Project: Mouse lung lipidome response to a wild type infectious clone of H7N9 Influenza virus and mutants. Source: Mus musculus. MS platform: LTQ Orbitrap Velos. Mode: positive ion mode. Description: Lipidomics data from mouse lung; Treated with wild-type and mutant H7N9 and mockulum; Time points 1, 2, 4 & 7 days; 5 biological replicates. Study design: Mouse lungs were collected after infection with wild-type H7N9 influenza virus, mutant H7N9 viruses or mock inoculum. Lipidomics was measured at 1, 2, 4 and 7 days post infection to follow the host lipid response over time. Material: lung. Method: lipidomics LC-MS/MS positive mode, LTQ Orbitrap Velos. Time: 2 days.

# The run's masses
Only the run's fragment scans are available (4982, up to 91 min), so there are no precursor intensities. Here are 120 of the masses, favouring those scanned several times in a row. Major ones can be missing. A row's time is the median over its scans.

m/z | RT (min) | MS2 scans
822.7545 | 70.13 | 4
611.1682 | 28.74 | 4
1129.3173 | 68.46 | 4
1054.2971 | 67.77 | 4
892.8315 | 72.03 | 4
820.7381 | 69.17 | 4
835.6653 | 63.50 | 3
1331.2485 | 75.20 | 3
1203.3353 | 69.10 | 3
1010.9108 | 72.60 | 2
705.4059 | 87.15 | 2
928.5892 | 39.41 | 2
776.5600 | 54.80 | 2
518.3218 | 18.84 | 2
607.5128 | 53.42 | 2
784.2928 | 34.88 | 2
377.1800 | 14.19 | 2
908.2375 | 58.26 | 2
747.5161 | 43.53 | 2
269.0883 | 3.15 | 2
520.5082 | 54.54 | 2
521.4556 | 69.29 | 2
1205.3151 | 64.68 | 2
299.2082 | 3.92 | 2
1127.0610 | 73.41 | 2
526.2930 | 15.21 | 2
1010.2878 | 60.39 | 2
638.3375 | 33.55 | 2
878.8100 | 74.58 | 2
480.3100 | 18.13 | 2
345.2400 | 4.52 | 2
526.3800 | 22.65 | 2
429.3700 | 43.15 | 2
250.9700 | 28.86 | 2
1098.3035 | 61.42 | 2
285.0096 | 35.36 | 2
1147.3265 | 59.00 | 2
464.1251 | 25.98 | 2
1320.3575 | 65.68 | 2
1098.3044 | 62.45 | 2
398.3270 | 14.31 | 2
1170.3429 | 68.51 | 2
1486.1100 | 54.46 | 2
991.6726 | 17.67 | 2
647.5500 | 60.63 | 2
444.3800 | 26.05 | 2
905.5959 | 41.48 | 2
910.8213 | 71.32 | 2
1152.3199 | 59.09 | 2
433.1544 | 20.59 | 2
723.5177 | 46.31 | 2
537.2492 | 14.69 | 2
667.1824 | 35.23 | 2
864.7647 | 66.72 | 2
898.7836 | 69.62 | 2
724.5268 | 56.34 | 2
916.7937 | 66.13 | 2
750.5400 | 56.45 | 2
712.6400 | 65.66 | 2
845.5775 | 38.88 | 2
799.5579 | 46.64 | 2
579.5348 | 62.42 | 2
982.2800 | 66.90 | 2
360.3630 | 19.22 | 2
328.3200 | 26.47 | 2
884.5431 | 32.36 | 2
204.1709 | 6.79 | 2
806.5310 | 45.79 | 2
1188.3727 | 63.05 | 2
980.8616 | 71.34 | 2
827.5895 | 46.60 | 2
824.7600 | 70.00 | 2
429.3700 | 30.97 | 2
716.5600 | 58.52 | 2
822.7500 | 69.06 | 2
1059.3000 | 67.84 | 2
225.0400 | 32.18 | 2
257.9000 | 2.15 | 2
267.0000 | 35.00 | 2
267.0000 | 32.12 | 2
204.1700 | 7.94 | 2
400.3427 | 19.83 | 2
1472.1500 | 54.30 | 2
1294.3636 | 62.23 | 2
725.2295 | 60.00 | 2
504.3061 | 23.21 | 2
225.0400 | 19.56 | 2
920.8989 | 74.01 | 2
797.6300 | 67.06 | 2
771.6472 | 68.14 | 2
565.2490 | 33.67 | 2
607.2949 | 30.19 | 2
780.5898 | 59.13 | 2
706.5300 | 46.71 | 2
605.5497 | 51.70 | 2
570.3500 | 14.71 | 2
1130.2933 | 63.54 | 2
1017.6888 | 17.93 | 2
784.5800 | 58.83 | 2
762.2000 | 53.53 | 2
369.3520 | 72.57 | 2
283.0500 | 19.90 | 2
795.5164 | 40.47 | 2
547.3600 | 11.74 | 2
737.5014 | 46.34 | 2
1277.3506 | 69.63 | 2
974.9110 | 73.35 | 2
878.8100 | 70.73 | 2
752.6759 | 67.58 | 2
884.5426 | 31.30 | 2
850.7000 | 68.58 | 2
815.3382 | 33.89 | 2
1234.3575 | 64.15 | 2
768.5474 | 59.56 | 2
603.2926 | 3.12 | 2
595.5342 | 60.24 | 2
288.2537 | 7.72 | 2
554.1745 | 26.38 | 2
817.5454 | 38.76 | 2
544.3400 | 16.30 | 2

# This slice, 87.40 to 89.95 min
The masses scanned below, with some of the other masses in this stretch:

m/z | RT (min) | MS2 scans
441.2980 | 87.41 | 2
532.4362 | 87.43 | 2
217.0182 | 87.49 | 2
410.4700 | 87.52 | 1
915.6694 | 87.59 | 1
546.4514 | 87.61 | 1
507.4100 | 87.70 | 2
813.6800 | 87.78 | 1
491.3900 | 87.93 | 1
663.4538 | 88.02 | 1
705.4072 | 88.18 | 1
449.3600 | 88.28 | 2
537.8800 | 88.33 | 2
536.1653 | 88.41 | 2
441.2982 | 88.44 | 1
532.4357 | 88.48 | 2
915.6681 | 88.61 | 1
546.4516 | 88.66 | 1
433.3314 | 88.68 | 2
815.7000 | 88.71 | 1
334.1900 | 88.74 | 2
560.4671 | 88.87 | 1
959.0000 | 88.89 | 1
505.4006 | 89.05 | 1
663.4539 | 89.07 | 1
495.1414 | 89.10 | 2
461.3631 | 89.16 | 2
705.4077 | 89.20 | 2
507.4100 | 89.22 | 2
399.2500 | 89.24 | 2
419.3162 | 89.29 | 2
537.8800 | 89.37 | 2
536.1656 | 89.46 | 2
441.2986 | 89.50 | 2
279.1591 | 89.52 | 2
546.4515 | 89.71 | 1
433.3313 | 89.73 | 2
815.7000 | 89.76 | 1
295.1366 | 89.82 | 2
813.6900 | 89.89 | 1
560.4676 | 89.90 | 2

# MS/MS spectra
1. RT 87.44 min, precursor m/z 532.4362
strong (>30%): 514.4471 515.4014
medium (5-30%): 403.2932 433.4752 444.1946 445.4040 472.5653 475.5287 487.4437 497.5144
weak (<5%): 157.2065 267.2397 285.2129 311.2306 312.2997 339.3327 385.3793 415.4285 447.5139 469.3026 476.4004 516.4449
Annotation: Ion formula probably C33H58NO4+.

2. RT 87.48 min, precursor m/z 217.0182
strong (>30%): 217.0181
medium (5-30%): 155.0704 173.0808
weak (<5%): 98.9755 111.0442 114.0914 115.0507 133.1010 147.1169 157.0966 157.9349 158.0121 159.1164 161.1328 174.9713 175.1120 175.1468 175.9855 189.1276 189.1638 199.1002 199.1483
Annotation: Neutral losses: C3H6 to 174.9713.

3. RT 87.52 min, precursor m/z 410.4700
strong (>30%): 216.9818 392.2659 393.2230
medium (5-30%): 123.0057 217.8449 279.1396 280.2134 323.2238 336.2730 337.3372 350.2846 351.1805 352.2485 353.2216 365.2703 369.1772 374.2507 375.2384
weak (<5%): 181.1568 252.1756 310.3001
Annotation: Ion formula probably C28H60N+. This scan alone may not settle the call.

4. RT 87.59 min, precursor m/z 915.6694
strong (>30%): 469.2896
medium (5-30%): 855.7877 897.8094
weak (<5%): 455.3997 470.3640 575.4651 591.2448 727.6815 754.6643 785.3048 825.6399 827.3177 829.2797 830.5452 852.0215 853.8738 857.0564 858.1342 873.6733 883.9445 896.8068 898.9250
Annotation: Ion formula probably C56H92NaO8+.

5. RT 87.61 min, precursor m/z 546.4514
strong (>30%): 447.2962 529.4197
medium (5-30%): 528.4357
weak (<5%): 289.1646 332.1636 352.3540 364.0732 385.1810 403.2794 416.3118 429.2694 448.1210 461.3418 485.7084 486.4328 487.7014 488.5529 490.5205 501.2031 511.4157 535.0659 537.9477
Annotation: Ion formula probably C34H60NO4+. This scan alone may not settle the call.

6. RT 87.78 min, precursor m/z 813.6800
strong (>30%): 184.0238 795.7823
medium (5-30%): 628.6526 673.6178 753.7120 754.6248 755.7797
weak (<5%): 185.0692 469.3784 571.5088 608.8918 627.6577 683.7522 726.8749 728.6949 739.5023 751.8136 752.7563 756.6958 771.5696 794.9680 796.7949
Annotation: Ion formula probably C47H94N2O6P+.

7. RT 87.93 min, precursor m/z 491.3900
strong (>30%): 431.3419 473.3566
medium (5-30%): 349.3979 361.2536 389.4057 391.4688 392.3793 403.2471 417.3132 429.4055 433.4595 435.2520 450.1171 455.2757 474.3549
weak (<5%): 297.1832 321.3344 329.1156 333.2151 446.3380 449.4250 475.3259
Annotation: Ion formula probably C30H52NO4+. What was isolated is the M+1 isotope of that ion.

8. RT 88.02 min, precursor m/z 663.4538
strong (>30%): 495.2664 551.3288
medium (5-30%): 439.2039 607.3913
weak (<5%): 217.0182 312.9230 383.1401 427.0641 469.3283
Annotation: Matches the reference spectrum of Tris(2,4-di-tert-butylphenyl)phosphate. Formula C42H63O4P, ion [M+H]+, structure CC(C)(C)c1ccc(OP(=O)(Oc2ccc(C(C)(C)C)cc2C(C)(C)C)Oc2ccc(C(C)(C)C)cc2C(C)(C)C)c(C(C)(C)C)c1. (Organic acids and derivatives / Organic phosphoric acids and derivatives).
Peaks: 383.1401 C22H24O4P+; 439.2039 C26H32O4P+; 495.2664 C30H40O4P+ (C12H24 lost); 551.3288 C34H48O4P+ (C8H16 lost); 607.3913 C38H56O4P+ (C4H8 lost)

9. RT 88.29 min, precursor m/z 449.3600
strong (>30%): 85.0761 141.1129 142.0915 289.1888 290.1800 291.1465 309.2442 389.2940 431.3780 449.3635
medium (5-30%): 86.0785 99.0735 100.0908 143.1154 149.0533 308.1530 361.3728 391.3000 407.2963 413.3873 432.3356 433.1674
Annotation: Neutral losses: NH3 to 432.3356. By mass alone: 141.1129 C6H13N4+, 85.0761 C4H9N2+.

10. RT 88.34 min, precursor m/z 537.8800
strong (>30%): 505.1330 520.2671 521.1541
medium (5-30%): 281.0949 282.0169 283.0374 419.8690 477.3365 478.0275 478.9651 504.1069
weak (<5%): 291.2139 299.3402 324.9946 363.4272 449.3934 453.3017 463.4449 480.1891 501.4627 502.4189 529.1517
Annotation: Likely inorganic or metal-containing ion. This scan alone may not settle the call.

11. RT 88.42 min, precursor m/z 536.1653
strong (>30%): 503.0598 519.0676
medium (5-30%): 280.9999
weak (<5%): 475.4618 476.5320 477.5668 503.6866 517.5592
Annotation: Likely siloxane background ion. This scan alone may not settle the call.

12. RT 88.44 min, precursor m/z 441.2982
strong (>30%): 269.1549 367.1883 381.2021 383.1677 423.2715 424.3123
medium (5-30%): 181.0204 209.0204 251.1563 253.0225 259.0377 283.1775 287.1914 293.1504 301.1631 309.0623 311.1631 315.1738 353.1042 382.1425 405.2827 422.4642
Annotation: Ion formula probably C26H42NaO4+. This scan alone may not settle the call.

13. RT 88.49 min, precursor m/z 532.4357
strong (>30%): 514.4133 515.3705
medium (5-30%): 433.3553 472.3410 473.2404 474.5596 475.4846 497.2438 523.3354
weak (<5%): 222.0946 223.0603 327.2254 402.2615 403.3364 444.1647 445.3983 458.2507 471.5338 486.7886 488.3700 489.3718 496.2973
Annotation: Ion formula probably C33H58NO4+. This scan alone may not settle the call. Some main peaks are unassigned, so the spectrum may be mixed.

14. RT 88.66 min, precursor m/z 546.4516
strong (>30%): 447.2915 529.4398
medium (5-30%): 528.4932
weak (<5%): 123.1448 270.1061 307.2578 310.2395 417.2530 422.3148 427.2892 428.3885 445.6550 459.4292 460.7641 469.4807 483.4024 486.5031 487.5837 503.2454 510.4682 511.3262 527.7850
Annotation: Ion formula probably C34H60NO4+. This scan alone may not settle the call. Some main peaks are unassigned, so the spectrum may be mixed.

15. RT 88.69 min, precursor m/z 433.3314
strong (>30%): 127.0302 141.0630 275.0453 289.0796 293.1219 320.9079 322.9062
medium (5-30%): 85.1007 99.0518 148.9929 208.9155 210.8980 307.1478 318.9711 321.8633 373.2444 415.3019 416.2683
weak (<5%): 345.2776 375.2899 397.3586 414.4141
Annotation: Ion formula probably C27H45O4+. This scan alone may not settle the call. Some main peaks are unassigned, so the spectrum may be mixed.

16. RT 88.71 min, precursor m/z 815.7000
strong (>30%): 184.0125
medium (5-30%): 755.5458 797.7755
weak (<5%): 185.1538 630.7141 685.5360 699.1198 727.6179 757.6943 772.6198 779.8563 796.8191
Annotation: Ion formula probably C47H96N2O6P+.

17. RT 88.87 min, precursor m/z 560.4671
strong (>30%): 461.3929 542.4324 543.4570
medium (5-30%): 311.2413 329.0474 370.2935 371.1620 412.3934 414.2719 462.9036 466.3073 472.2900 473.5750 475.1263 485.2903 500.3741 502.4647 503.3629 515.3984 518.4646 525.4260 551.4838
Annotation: Ion formula probably C35H62NO4+. This scan alone may not settle the call.

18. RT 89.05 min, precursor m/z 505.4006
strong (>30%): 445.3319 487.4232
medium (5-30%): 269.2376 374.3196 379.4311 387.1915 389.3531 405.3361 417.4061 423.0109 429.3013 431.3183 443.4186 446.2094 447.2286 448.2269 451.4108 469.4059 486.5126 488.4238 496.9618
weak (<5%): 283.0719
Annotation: Ion formula probably C30H53N2O4+. This scan alone may not settle the call. Some main peaks are unassigned, so the spectrum may be mixed.

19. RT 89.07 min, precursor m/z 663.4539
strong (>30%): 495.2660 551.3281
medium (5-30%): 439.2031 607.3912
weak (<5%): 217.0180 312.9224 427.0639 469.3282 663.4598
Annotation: [M+H]+ of C42H63O4P, probably Tris(2,4-di-tert-butylphenyl)phosphate, CC(C)(C)c1ccc(OP(=O)(Oc2ccc(C(C)(C)C)cc2C(C)(C)C)Oc2ccc(C(C)(C)C)cc2C(C)(C)C)c(C(C)(C)C)c1. Class: Organic phosphoric acids and derivatives.
Peaks: 439.2031 C26H32O4P+; 495.2660 C30H40O4P+ (C12H24 lost); 551.3281 C34H48O4P+ (C8H16 lost); 607.3912 C38H56O4P+ (C4H8 lost); 663.4598 C42H64O4P+ (precursor)
Ranked candidates for C42H63O4P [M+H]+: Tris(2,4-di-tert-butylphenyl)phosphate, CC(C)(C)c1ccc(OP(=O)(Oc2ccc(C(C)(C)C)cc2C(C)(C)C)Oc2ccc(C(C)(C)C)cc2C(C)(C)C)c(C(C)(C)C)c1 0.80; tris(3,5-ditert-butylphenyl) phosphate, CC(C)(C)c1cc(OP(=O)(Oc2cc(C(C)(C)C)cc(C(C)(C)C)c2)Oc2cc(C(C)(C)C)cc(C(C)(C)C)c2)cc(C(C)(C)C)c1 0.04; something else 0.16

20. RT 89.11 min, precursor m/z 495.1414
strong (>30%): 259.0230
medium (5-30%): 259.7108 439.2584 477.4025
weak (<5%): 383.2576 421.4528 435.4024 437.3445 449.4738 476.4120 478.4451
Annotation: Ranked ion formulas (unconfirmed): C30H23O7+, score 0.09.

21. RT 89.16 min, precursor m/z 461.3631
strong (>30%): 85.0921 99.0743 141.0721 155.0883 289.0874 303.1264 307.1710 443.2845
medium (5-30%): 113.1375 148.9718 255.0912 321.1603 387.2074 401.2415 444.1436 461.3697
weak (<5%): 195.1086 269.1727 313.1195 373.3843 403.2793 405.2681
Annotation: The ion is C29H49O4+. This scan alone may not settle the call. Some main peaks are unassigned, so the spectrum may be mixed.

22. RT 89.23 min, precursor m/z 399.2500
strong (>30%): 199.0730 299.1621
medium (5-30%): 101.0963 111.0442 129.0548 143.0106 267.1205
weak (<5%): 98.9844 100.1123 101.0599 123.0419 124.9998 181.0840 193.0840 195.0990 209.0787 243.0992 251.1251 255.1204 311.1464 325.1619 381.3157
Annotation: [M+H]+ of C18H39O7P. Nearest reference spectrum Tri(butoxyethyl)phosphate, C(COP(=O)(OCCOCCCC)OCCOCCCC)OCCCC; the fit is partial, so an isomer is as likely. Belongs to Organic acids and derivatives > Organic phosphoric acids and derivatives.
Peaks: 98.9844 H4O4P+; 101.0963 C6H13O+; 124.9998 C2H6O4P+; 143.0106 C2H8O5P+; 199.0730 C6H16O5P+; 243.0992 C8H20O6P+ (C10H20O lost); 299.1621 C12H28O6P+ (C6H12O lost)

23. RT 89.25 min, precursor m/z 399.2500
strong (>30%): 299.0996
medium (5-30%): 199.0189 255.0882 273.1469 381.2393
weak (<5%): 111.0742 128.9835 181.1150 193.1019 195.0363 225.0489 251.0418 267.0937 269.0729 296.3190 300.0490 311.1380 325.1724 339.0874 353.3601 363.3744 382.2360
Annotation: The ion is C18H40O7P+. This scan alone may not settle the call. Some main peaks are unassigned, so the spectrum may be mixed.

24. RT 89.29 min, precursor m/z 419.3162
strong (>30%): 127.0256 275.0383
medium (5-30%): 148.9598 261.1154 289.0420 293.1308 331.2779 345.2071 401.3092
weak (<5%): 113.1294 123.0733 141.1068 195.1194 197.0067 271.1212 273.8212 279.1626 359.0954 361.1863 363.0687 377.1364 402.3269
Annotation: Ion formula probably C26H43O4+. This scan alone may not settle the call. Some main peaks are unassigned, so the spectrum may be mixed.

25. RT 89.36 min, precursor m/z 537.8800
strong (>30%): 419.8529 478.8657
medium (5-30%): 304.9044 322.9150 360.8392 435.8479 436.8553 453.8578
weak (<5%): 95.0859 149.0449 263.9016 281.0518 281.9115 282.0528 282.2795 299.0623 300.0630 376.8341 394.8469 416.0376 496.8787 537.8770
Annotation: Likely inorganic or metal-containing ion.

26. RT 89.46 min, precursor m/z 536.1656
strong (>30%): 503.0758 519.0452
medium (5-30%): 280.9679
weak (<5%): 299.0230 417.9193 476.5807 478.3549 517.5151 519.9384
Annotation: Likely siloxane background ion. This scan alone may not settle the call.

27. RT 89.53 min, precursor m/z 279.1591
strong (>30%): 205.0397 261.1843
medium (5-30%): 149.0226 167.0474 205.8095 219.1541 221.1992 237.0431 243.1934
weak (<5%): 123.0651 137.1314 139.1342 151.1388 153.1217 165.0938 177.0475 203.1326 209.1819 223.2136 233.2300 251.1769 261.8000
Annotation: The ion is C16H23O4+. This scan alone may not settle the call. Some main peaks are unassigned, so the spectrum may be mixed.

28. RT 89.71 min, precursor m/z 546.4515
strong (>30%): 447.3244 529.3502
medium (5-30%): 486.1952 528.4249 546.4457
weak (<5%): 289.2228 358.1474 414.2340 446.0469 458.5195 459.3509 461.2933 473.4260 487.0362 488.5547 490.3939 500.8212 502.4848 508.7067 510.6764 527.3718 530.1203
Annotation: Ion formula probably C34H60NO4+. This scan alone may not settle the call. Some main peaks are unassigned, so the spectrum may be mixed.

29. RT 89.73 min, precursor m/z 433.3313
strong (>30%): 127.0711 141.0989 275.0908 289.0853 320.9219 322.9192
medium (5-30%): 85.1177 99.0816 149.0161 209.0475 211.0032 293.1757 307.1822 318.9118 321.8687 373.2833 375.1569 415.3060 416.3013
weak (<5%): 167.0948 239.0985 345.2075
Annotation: Ion formula probably C27H45O4+. This scan alone may not settle the call. Some main peaks are unassigned, so the spectrum may be mixed.

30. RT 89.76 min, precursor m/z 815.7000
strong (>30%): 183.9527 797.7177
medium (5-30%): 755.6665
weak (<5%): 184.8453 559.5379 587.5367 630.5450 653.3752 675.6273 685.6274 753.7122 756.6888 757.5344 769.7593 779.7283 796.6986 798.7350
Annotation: Ion formula probably C47H96N2O6P+. This scan alone may not settle the call. Some main peaks are unassigned, so the spectrum may be mixed.

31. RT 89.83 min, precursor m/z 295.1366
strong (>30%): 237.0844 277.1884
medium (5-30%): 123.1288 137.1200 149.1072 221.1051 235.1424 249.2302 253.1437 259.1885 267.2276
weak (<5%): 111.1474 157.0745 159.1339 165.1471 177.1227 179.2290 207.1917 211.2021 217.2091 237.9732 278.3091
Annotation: Likely siloxane background ion. This scan alone may not settle the call.

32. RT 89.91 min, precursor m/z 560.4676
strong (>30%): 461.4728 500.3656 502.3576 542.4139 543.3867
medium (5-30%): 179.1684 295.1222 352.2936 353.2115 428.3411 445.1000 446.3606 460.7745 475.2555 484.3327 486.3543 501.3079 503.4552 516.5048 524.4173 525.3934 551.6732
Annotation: Ion formula probably C35H62NO4+. This scan alone may not settle the call. Some main peaks are unassigned, so the spectrum may be mixed.

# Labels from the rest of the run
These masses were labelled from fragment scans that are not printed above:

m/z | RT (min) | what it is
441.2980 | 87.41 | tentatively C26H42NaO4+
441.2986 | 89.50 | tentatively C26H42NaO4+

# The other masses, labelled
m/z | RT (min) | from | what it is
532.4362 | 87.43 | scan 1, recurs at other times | tentatively C33H58NO4+ (perhaps background, or a peak's tail)
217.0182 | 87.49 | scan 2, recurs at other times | unknown (perhaps background, or a peak's tail)
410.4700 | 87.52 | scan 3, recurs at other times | tentatively C28H60N+ (perhaps background, or a peak's tail)
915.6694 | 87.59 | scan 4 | tentatively C56H92NaO8+
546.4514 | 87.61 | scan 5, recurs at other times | tentatively C34H60NO4+ (perhaps background, or a peak's tail)
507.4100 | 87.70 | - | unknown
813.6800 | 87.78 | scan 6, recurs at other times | tentatively C47H94N2O6P+ (perhaps background, or a peak's tail)
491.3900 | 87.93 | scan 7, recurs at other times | perhaps an isotope peak of C30H52NO4+ (perhaps background, or a peak's tail)
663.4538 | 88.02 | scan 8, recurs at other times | putatively Tris(2,4-di-tert-butylphenyl)phosphate, C42H63O4P [M+H]+, usually a lab contaminant (perhaps background, or a peak's tail)
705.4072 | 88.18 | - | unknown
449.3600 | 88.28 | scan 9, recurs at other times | unknown (perhaps background, or a peak's tail)
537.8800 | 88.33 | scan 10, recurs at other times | probably an inorganic or metal-containing ion (perhaps background, or a peak's tail)
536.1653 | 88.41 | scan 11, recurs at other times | probably a siloxane background ion (perhaps background, or a peak's tail)
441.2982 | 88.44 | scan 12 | tentatively C26H42NaO4+
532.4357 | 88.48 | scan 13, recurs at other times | tentatively C33H58NO4+ (the spectrum may be mixed) (perhaps background, or a peak's tail)
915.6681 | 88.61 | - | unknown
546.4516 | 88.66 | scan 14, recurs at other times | tentatively C34H60NO4+ (the spectrum may be mixed) (perhaps background, or a peak's tail)
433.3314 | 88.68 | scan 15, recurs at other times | tentatively C27H45O4+ (the spectrum may be mixed) (perhaps background, or a peak's tail)
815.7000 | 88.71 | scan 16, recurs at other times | tentatively C47H96N2O6P+ (perhaps background, or a peak's tail)
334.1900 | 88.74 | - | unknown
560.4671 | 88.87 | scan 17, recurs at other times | tentatively C35H62NO4+ (perhaps background, or a peak's tail)
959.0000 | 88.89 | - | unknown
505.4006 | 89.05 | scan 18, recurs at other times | tentatively C30H53N2O4+ (the spectrum may be mixed) (perhaps background, or a peak's tail)
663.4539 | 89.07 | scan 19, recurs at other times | likely Tris(2,4-di-tert-butylphenyl)phosphate, C42H63O4P [M+H]+, usually a lab contaminant (perhaps background, or a peak's tail)
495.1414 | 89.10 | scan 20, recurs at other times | unknown (perhaps background, or a peak's tail)
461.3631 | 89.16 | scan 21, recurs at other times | probably C29H49O4+ (the spectrum may be mixed) (perhaps background, or a peak's tail)
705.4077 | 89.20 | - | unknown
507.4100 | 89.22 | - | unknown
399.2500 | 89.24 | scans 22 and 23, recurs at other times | tentatively Tri(butoxyethyl)phosphate or an isomer, C18H39O7P [M+H]+, usually a lab contaminant (perhaps background, or a peak's tail)
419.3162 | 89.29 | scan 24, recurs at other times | tentatively C26H43O4+ (the spectrum may be mixed) (perhaps background, or a peak's tail)
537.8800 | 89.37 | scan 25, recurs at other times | probably an inorganic or metal-containing ion (perhaps background, or a peak's tail)
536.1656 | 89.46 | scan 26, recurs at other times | probably a siloxane background ion (perhaps background, or a peak's tail)
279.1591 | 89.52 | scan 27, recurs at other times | probably C16H23O4+ (the spectrum may be mixed) (perhaps background, or a peak's tail)
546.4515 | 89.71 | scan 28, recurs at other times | tentatively C34H60NO4+ (the spectrum may be mixed) (perhaps background, or a peak's tail)
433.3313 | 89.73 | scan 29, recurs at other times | tentatively C27H45O4+ (the spectrum may be mixed) (perhaps background, or a peak's tail)
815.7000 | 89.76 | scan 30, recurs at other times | tentatively C47H96N2O6P+ (the spectrum may be mixed) (perhaps background, or a peak's tail)
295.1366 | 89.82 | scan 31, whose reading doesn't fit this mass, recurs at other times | unknown (perhaps background, or a peak's tail)
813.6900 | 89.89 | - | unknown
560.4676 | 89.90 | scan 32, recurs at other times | tentatively C35H62NO4+ (the spectrum may be mixed) (perhaps background, or a peak's tail)